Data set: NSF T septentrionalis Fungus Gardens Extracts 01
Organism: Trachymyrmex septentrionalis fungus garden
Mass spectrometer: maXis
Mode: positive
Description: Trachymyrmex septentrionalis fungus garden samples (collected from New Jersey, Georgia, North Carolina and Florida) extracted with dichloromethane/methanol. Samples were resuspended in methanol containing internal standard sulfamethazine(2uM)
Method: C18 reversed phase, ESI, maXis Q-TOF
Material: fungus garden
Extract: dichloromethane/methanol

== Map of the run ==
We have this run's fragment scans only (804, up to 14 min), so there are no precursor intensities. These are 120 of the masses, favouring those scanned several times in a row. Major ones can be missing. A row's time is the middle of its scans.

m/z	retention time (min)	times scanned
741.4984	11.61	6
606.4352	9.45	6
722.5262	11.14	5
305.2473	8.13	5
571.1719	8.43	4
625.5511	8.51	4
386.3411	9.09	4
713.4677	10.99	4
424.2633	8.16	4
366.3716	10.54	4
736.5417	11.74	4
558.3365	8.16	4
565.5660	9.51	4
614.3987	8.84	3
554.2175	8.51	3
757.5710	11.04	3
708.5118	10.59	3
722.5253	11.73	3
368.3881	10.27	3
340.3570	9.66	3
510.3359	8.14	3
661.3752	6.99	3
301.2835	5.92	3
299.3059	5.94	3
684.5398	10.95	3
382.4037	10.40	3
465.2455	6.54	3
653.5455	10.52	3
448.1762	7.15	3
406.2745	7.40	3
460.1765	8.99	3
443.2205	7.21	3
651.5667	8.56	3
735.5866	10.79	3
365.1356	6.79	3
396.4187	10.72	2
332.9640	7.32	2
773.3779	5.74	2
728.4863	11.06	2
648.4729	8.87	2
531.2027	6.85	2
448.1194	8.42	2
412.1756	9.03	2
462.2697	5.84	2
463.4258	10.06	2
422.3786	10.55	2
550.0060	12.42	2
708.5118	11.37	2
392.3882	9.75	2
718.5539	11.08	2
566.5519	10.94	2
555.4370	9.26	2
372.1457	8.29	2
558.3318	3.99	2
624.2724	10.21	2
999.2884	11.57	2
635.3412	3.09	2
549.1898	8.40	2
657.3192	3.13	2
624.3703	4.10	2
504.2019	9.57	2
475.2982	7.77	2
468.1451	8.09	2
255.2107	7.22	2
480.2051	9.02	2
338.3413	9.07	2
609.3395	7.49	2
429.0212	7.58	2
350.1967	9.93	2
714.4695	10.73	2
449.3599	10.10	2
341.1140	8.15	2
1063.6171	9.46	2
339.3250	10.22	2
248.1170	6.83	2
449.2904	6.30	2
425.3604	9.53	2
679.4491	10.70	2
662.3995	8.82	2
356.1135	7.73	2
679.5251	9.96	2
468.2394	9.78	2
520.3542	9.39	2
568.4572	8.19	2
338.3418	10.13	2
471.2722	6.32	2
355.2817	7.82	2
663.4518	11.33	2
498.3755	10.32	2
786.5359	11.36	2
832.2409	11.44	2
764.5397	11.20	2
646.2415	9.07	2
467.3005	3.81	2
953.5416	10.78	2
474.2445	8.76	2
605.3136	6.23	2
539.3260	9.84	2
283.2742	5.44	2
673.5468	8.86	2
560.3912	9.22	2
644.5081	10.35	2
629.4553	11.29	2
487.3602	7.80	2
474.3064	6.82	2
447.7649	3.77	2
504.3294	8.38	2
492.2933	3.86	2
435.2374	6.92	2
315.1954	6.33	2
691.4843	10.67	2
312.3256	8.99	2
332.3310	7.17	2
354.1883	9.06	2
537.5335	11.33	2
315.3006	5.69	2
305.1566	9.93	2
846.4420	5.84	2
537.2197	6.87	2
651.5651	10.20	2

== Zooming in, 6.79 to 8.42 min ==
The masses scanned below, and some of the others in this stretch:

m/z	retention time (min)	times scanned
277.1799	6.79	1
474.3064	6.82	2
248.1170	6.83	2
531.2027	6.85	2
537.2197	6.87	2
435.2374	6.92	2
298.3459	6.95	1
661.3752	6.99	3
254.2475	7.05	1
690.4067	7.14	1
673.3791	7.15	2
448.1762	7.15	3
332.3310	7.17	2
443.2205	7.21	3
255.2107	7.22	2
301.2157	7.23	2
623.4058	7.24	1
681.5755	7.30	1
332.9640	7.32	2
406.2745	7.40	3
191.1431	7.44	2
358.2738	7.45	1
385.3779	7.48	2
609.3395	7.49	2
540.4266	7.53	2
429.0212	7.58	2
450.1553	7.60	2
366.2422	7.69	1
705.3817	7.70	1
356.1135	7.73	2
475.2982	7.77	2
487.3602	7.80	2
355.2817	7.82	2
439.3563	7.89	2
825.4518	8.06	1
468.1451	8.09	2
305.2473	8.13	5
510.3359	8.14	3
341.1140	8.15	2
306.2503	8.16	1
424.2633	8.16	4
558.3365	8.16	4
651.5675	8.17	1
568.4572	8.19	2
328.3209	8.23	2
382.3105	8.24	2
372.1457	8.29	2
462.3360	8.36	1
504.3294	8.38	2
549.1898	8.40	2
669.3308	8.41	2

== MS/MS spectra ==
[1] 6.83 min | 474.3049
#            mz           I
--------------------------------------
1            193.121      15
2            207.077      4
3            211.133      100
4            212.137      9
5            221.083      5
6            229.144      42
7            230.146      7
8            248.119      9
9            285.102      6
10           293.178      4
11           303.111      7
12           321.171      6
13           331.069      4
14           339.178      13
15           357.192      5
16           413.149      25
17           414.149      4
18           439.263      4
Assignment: C24H44NO8+; most likely C24H40O8 as [M+NH4]+. No structure assigned. (p = 0.98).
Peak formulas, by exact mass: m/z 193.121 C12H17O2+; m/z 211.133 C12H19O3+; m/z 229.144 C12H21O4+; m/z 357.192 C18H29O7+

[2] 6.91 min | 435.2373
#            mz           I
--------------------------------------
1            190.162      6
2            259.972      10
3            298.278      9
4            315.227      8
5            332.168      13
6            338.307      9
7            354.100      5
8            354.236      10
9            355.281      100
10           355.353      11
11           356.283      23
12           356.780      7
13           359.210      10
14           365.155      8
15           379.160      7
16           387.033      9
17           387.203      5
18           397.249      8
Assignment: Likely 2-[2-(2-tridecoxyethoxy)ethoxy]ethyl hydrogen sulfate, CCCCCCCCCCCCCOCCOCCOCCOS(=O)(=O)O or a close isomer (C19H40O7S, [M+Na]+). (p = 0.70).
Peak formulas, by exact mass: m/z 355.281 C19H40NaO4+ loss of SO3

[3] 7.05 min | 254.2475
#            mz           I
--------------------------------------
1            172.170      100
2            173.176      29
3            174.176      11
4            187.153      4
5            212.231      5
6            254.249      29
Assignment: Ion formula C16H32NO+; adduct and structure open. This scan alone may not settle the call. (p = 0.94).
Candidates for C16H31NO [M+H]+, with the chance of each: 7% N-cyclohexyldecanamide, CCCCCCCCCC(=O)NC1CCCCC1; 3% N-(3-methylcyclopentyl)decanamide, CCCCCCCCCC(=O)NC1CCC(C)C1; 90% other
Peak formulas, by exact mass: m/z 172.170 C10H22NO+ loss of C6H10; m/z 254.249 C16H32NO+ (precursor)

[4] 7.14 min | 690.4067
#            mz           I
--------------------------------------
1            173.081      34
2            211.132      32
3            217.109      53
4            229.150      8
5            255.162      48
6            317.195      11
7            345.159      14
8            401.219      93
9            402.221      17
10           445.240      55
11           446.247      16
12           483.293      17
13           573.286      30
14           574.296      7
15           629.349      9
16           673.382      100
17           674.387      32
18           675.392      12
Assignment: Losses from the precursor: NH3 to 673.382. Formula: undetermined. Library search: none.

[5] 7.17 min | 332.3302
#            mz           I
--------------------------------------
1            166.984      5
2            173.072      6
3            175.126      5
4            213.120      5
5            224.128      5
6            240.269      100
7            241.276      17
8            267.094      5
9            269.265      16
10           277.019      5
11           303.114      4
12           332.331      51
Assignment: Tentatively Benzyl-dimethyl-tetradecylammonium, CCCCCCCCCCCCCC[N+](C)(C)Cc1ccccc1 or a related isomer (C23H42N, [M]+). This scan alone may not settle the call. (p = 0.62).
Candidates for C23H42N [M]+, with the chance of each: 44% Benzyl-dimethyl-tetradecylammonium, CCCCCCCCCCCCCC[N+](C)(C)Cc1ccccc1; 56% other
Peak formulas, by exact mass: m/z 240.269 C16H34N+ loss of C7H8; m/z 332.331 C23H42N+ (precursor)

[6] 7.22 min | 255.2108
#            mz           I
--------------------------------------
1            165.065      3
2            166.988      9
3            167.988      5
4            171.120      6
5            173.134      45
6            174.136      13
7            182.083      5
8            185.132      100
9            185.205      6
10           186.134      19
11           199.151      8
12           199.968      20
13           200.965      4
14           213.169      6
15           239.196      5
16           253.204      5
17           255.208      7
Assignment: Tentative composition C19H27+. Possibly formed in the source. (p = 0.82).
Peak formulas, by exact mass: m/z 185.132 C14H17+ loss of C5H10

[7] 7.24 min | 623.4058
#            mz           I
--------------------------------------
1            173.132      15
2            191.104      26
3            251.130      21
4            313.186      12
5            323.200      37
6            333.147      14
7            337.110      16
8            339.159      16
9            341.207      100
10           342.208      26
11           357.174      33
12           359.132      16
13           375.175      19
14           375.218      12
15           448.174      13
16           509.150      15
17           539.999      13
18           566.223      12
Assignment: Ion formula C40H56NaO4+; adduct and structure open. This scan alone may not settle the call.

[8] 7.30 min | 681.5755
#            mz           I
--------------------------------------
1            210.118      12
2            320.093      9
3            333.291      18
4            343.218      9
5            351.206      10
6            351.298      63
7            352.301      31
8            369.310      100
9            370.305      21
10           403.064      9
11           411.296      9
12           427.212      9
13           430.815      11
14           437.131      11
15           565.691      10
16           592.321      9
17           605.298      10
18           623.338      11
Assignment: Tentative composition C40H77N2O6+. (p = 0.83). Class: Carboxylic acids and derivatives.
Candidates for C40H76N2O6 [M+H]+, with the chance of each: 18% CCCCCCCCCCCCCC(CC(=O)NC(CCCN)C(=O)O)OC(=O)C(O)CCCCCCCCC1CC1CCCCCC; 5% CCCCCCCCCCCCCC(CC(=O)NC(CCCN)C(=O)O)OC(=O)CC(O)CCCCCCCC1CC1CCCCCC; 77% other
Peak formulas, by exact mass: m/z 333.291 C21H37N2O+; m/z 369.310 C21H41N2O3+

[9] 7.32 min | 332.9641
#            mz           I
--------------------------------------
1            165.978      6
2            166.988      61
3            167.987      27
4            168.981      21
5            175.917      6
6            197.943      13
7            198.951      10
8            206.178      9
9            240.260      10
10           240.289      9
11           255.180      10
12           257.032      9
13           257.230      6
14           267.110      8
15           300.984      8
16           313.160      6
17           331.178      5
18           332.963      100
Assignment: Likely inorganic or metal-containing ion. This scan alone may not settle the call. (p = 0.72)

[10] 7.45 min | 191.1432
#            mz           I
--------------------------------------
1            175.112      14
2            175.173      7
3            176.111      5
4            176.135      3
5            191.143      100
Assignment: Tentative composition C13H19O+.

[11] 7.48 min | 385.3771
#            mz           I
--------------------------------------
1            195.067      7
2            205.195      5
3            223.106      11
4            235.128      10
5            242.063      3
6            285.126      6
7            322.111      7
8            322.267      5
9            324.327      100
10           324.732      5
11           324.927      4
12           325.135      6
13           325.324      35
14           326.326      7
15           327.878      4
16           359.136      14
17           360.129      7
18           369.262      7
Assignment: Tentative composition C23H49N2O2+. This scan alone may not settle the call. (p = 0.60).
Candidates for C23H48N2O2 [M+H]+, with the chance of each: 26% N,N-dimethyl-3-(octadecanoylamino)propan-1-amine oxide, CCCCCCCCCCCCCCCCCC(=O)NCCC[N+](C)(C)[O-]; 74% other
Peak formulas, by exact mass: m/z 205.195 C15H25+; m/z 324.327 C21H42NO+ loss of C2H7NO

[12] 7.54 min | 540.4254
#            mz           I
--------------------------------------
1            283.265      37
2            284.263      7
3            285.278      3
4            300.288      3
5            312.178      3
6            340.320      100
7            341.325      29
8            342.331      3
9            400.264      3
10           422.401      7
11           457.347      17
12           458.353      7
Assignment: Tentative composition C31H58NO6+. This scan alone may not settle the call. (p = 0.77).
Peak formulas, by exact mass: m/z 340.320 C21H42NO2+; m/z 422.401 C27H52NO2+

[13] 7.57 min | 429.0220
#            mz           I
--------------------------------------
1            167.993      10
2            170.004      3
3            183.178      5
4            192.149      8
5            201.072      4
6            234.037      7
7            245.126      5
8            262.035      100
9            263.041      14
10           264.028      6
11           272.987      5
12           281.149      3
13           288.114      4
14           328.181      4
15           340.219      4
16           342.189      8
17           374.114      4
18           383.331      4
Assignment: Tentative formulas, best first: C10H15N4O11P2+ 0.10. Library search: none.

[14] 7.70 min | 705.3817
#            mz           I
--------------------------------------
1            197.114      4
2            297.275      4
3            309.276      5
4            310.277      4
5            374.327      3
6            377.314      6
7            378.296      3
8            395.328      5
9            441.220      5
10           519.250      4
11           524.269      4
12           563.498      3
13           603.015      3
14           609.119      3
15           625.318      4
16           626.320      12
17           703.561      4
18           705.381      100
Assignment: Ion C41H47F2N8O+; neutral C41H46F2N8O, RDBE 22; structure open.
Peak formulas, by exact mass: m/z 297.275 C15H33N6+; m/z 524.269 C36H34N3O+; m/z 705.381 C41H47F2N8O+ (precursor)

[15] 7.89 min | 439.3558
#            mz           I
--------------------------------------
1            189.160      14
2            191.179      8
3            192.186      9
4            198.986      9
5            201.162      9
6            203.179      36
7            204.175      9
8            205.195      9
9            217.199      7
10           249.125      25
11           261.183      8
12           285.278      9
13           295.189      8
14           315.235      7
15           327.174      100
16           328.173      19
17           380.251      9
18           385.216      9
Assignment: Tentative composition C30H47O2+. Some main peaks are unassigned, so the spectrum may be mixed.

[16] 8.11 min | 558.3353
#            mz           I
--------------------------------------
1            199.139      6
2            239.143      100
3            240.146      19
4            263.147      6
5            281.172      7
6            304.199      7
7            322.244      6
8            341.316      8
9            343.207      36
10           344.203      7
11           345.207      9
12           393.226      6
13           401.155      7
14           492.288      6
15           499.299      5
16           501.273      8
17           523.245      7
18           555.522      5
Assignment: Tentative formulas, best first: C31H48N3O4S+ 0.54. The first would be C31H47N3O4S as [M+H]+. If C31H48N3O4S+: fragment formulas: 499.299 C29H43N2O3S+, 492.288 C26H42N3O4S+, 393.226 C26H33OS+, 345.207 C21H29O4+, 344.203 C21H30NOS+, 341.316 C20H41N2O2+, 263.147 C16H23OS+, 239.143 C17H19O+. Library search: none.

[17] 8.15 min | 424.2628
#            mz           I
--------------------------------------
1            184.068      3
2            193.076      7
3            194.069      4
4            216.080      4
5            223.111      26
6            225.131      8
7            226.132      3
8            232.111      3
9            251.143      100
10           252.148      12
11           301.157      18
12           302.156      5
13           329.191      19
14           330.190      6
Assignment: C30H34NO+; most likely C30H30O as [M+NH4]+. No structure assigned. (p = 0.91).
Candidates for C30H30O [M+NH4]+, with the chance of each: 29% 2,4,6-tris(1-phenylethyl)phenol, CC(c1ccccc1)c1cc(C(C)c2ccccc2)c(O)c(C(C)c2ccccc2)c1; 8% 2,3,6-tris(1-phenylethyl)phenol, CC(c1ccccc1)c1ccc(C(C)c2ccccc2)c(C(C)c2ccccc2)c1O; 7% 2,4,5-tris(1-phenylethyl)phenol, CC(c1ccccc1)c1cc(C(C)c2ccccc2)c(C(C)c2ccccc2)cc1O; 56% other
Peak formulas, by exact mass: m/z 223.111 C16H15O+; m/z 251.143 C18H19O+; m/z 329.191 C24H25O+ loss of C6H9N

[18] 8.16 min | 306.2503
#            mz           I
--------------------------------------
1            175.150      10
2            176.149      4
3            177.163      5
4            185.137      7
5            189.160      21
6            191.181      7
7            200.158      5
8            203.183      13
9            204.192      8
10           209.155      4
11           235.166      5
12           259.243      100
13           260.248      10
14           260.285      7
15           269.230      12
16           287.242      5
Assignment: C20H33O2+; most likely C20H32O2 as [M+H]+. No structure assigned. What was isolated is the M+1 isotope of that ion. (p = 0.72)

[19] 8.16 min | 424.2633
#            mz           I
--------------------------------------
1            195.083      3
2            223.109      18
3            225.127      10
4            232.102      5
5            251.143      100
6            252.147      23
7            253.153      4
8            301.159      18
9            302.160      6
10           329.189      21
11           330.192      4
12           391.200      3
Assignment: C30H34NO+; most likely C30H30O as [M+NH4]+. No structure assigned. (p = 0.93).
Candidates for C30H30O [M+NH4]+, with the chance of each: 29% 2,4,6-tris(1-phenylethyl)phenol, CC(c1ccccc1)c1cc(C(C)c2ccccc2)c(O)c(C(C)c2ccccc2)c1; 8% 2,3,6-tris(1-phenylethyl)phenol, CC(c1ccccc1)c1ccc(C(C)c2ccccc2)c(C(C)c2ccccc2)c1O; 7% 2,4,5-tris(1-phenylethyl)phenol, CC(c1ccccc1)c1cc(C(C)c2ccccc2)c(C(C)c2ccccc2)cc1O; 56% other
Peak formulas, by exact mass: m/z 225.127 C16H17O+; m/z 251.143 C18H19O+; m/z 301.159 C22H21O+; m/z 329.189 C24H25O+ loss of C6H9N

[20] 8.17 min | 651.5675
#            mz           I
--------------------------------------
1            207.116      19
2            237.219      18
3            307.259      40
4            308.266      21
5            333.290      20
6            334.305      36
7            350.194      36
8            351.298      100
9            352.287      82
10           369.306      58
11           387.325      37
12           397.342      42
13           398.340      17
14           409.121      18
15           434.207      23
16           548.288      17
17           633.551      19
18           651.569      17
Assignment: Ion formula C39H75N2O5+; adduct and structure open. This scan alone may not settle the call.

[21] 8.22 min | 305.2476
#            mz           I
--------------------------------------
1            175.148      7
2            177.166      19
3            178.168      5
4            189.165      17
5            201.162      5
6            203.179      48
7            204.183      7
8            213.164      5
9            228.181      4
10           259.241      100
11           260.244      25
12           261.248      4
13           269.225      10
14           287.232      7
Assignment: C20H33O2+; most likely C20H32O2 as [M+H]+. No structure assigned. This scan alone may not settle the call. (p = 0.71).
Candidates for C20H32O2 [M+H]+, with the chance of each: 16% 8(14)-Abietenic acid, CC(C)C1C=C2CCC3C(C)(C(=O)O)CCCC3(C)C2CC1; 4% CCC1(C)C=C2CCC3C(C)(C(=O)O)CCCC3(C)C2CC1; 4% 8-Abietenic acid, CC(C)C1CCC2=C(CCC3C(C)(C(=O)O)CCCC23C)C1; 76% other
Peak formulas, by exact mass: m/z 175.148 C13H19+; m/z 203.179 C15H23+; m/z 259.241 C19H31+ loss of CH2O2; m/z 269.225 C20H29+ loss of 2 H2O

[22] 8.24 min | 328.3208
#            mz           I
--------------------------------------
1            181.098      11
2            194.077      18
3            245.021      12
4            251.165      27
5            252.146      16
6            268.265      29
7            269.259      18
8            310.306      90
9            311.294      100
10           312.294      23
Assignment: Ion formula C20H42NO2+; adduct and structure open. This scan alone may not settle the call.

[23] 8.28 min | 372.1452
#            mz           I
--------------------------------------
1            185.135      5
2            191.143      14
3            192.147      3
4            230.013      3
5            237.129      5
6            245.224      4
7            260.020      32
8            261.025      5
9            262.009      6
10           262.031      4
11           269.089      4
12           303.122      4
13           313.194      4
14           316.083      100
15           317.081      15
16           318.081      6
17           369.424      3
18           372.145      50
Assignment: C21H26NOS2+; most likely C21H25NOS2 as [M+H]+. No structure assigned. (p = 0.91).
Candidates for C21H25NOS2 [M+H]+, with the chance of each: 19% CC(C)(C)c1cc(Sc2nc3ccccc3s2)cc(C(C)(C)C)c1O (in silico); 4% CC(C)(C)c1cc(Sc2nc3ccccc3s2)c(O)c(C(C)(C)C)c1 (in silico); 77% other
Peak formulas, by exact mass: m/z 185.135 C11H21S+; m/z 191.143 C13H19O+; m/z 260.020 C13H10NOS2+; m/z 316.083 C17H18NOS2+ loss of C4H8; m/z 372.145 C21H26NOS2+ (precursor)

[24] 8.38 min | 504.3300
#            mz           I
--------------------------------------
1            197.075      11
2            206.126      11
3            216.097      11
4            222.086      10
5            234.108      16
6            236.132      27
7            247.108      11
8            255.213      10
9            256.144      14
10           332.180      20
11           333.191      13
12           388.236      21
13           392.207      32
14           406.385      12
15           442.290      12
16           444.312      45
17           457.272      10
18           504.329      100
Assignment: Ion formula C27H47NNaO6+; adduct and structure open. This scan alone may not settle the call.

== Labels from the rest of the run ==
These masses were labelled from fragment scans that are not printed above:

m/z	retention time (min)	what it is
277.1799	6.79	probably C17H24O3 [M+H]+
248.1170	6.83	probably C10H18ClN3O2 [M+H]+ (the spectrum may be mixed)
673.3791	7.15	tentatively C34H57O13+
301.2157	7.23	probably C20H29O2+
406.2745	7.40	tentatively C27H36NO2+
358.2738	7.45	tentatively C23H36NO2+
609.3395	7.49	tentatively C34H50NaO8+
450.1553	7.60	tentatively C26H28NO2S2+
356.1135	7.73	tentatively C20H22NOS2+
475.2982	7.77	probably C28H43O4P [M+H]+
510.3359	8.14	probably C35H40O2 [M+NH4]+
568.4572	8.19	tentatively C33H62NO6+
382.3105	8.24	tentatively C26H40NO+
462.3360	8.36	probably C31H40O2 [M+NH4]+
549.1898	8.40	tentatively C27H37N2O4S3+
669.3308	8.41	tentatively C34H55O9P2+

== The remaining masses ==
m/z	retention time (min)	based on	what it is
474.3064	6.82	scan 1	probably C24H40O8 [M+NH4]+
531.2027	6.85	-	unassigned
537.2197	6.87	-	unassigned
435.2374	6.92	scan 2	likely 2-[2-(2-tridecoxyethoxy)ethoxy]ethyl hydrogen sulfate or an isomer, C19H40O7S [M+Na]+, usually a lab contaminant
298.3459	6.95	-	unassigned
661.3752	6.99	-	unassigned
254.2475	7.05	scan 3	probably C16H32NO+
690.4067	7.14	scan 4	unassigned
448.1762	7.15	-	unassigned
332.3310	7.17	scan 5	tentatively Benzyl-dimethyl-tetradecylammonium or an isomer, C23H42N [M]+, usually a lab contaminant
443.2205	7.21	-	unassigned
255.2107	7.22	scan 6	tentatively C19H27+
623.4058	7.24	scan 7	probably C40H56NaO4+
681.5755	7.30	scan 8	tentatively C40H77N2O6+
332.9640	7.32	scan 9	probably an inorganic or metal-containing ion
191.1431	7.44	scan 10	tentatively C13H19O+
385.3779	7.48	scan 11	tentatively C23H49N2O2+
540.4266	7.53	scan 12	tentatively C31H58NO6+
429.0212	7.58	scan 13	unassigned
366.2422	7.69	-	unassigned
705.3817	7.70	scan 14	C41H47F2N8O+
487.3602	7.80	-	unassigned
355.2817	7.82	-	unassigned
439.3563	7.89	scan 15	tentatively C30H47O2+ (the spectrum may be mixed)
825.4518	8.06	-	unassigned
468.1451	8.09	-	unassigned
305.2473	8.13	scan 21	probably C20H32O2 [M+H]+
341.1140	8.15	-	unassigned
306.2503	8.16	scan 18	perhaps an isotope peak of C20H33O2+
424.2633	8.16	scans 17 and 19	probably C30H30O [M+NH4]+
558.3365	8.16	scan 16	unassigned
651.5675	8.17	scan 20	probably C39H75N2O5+
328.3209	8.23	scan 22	probably C20H42NO2+
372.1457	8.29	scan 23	probably C21H25NOS2 [M+H]+
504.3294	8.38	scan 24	probably C27H47NNaO6+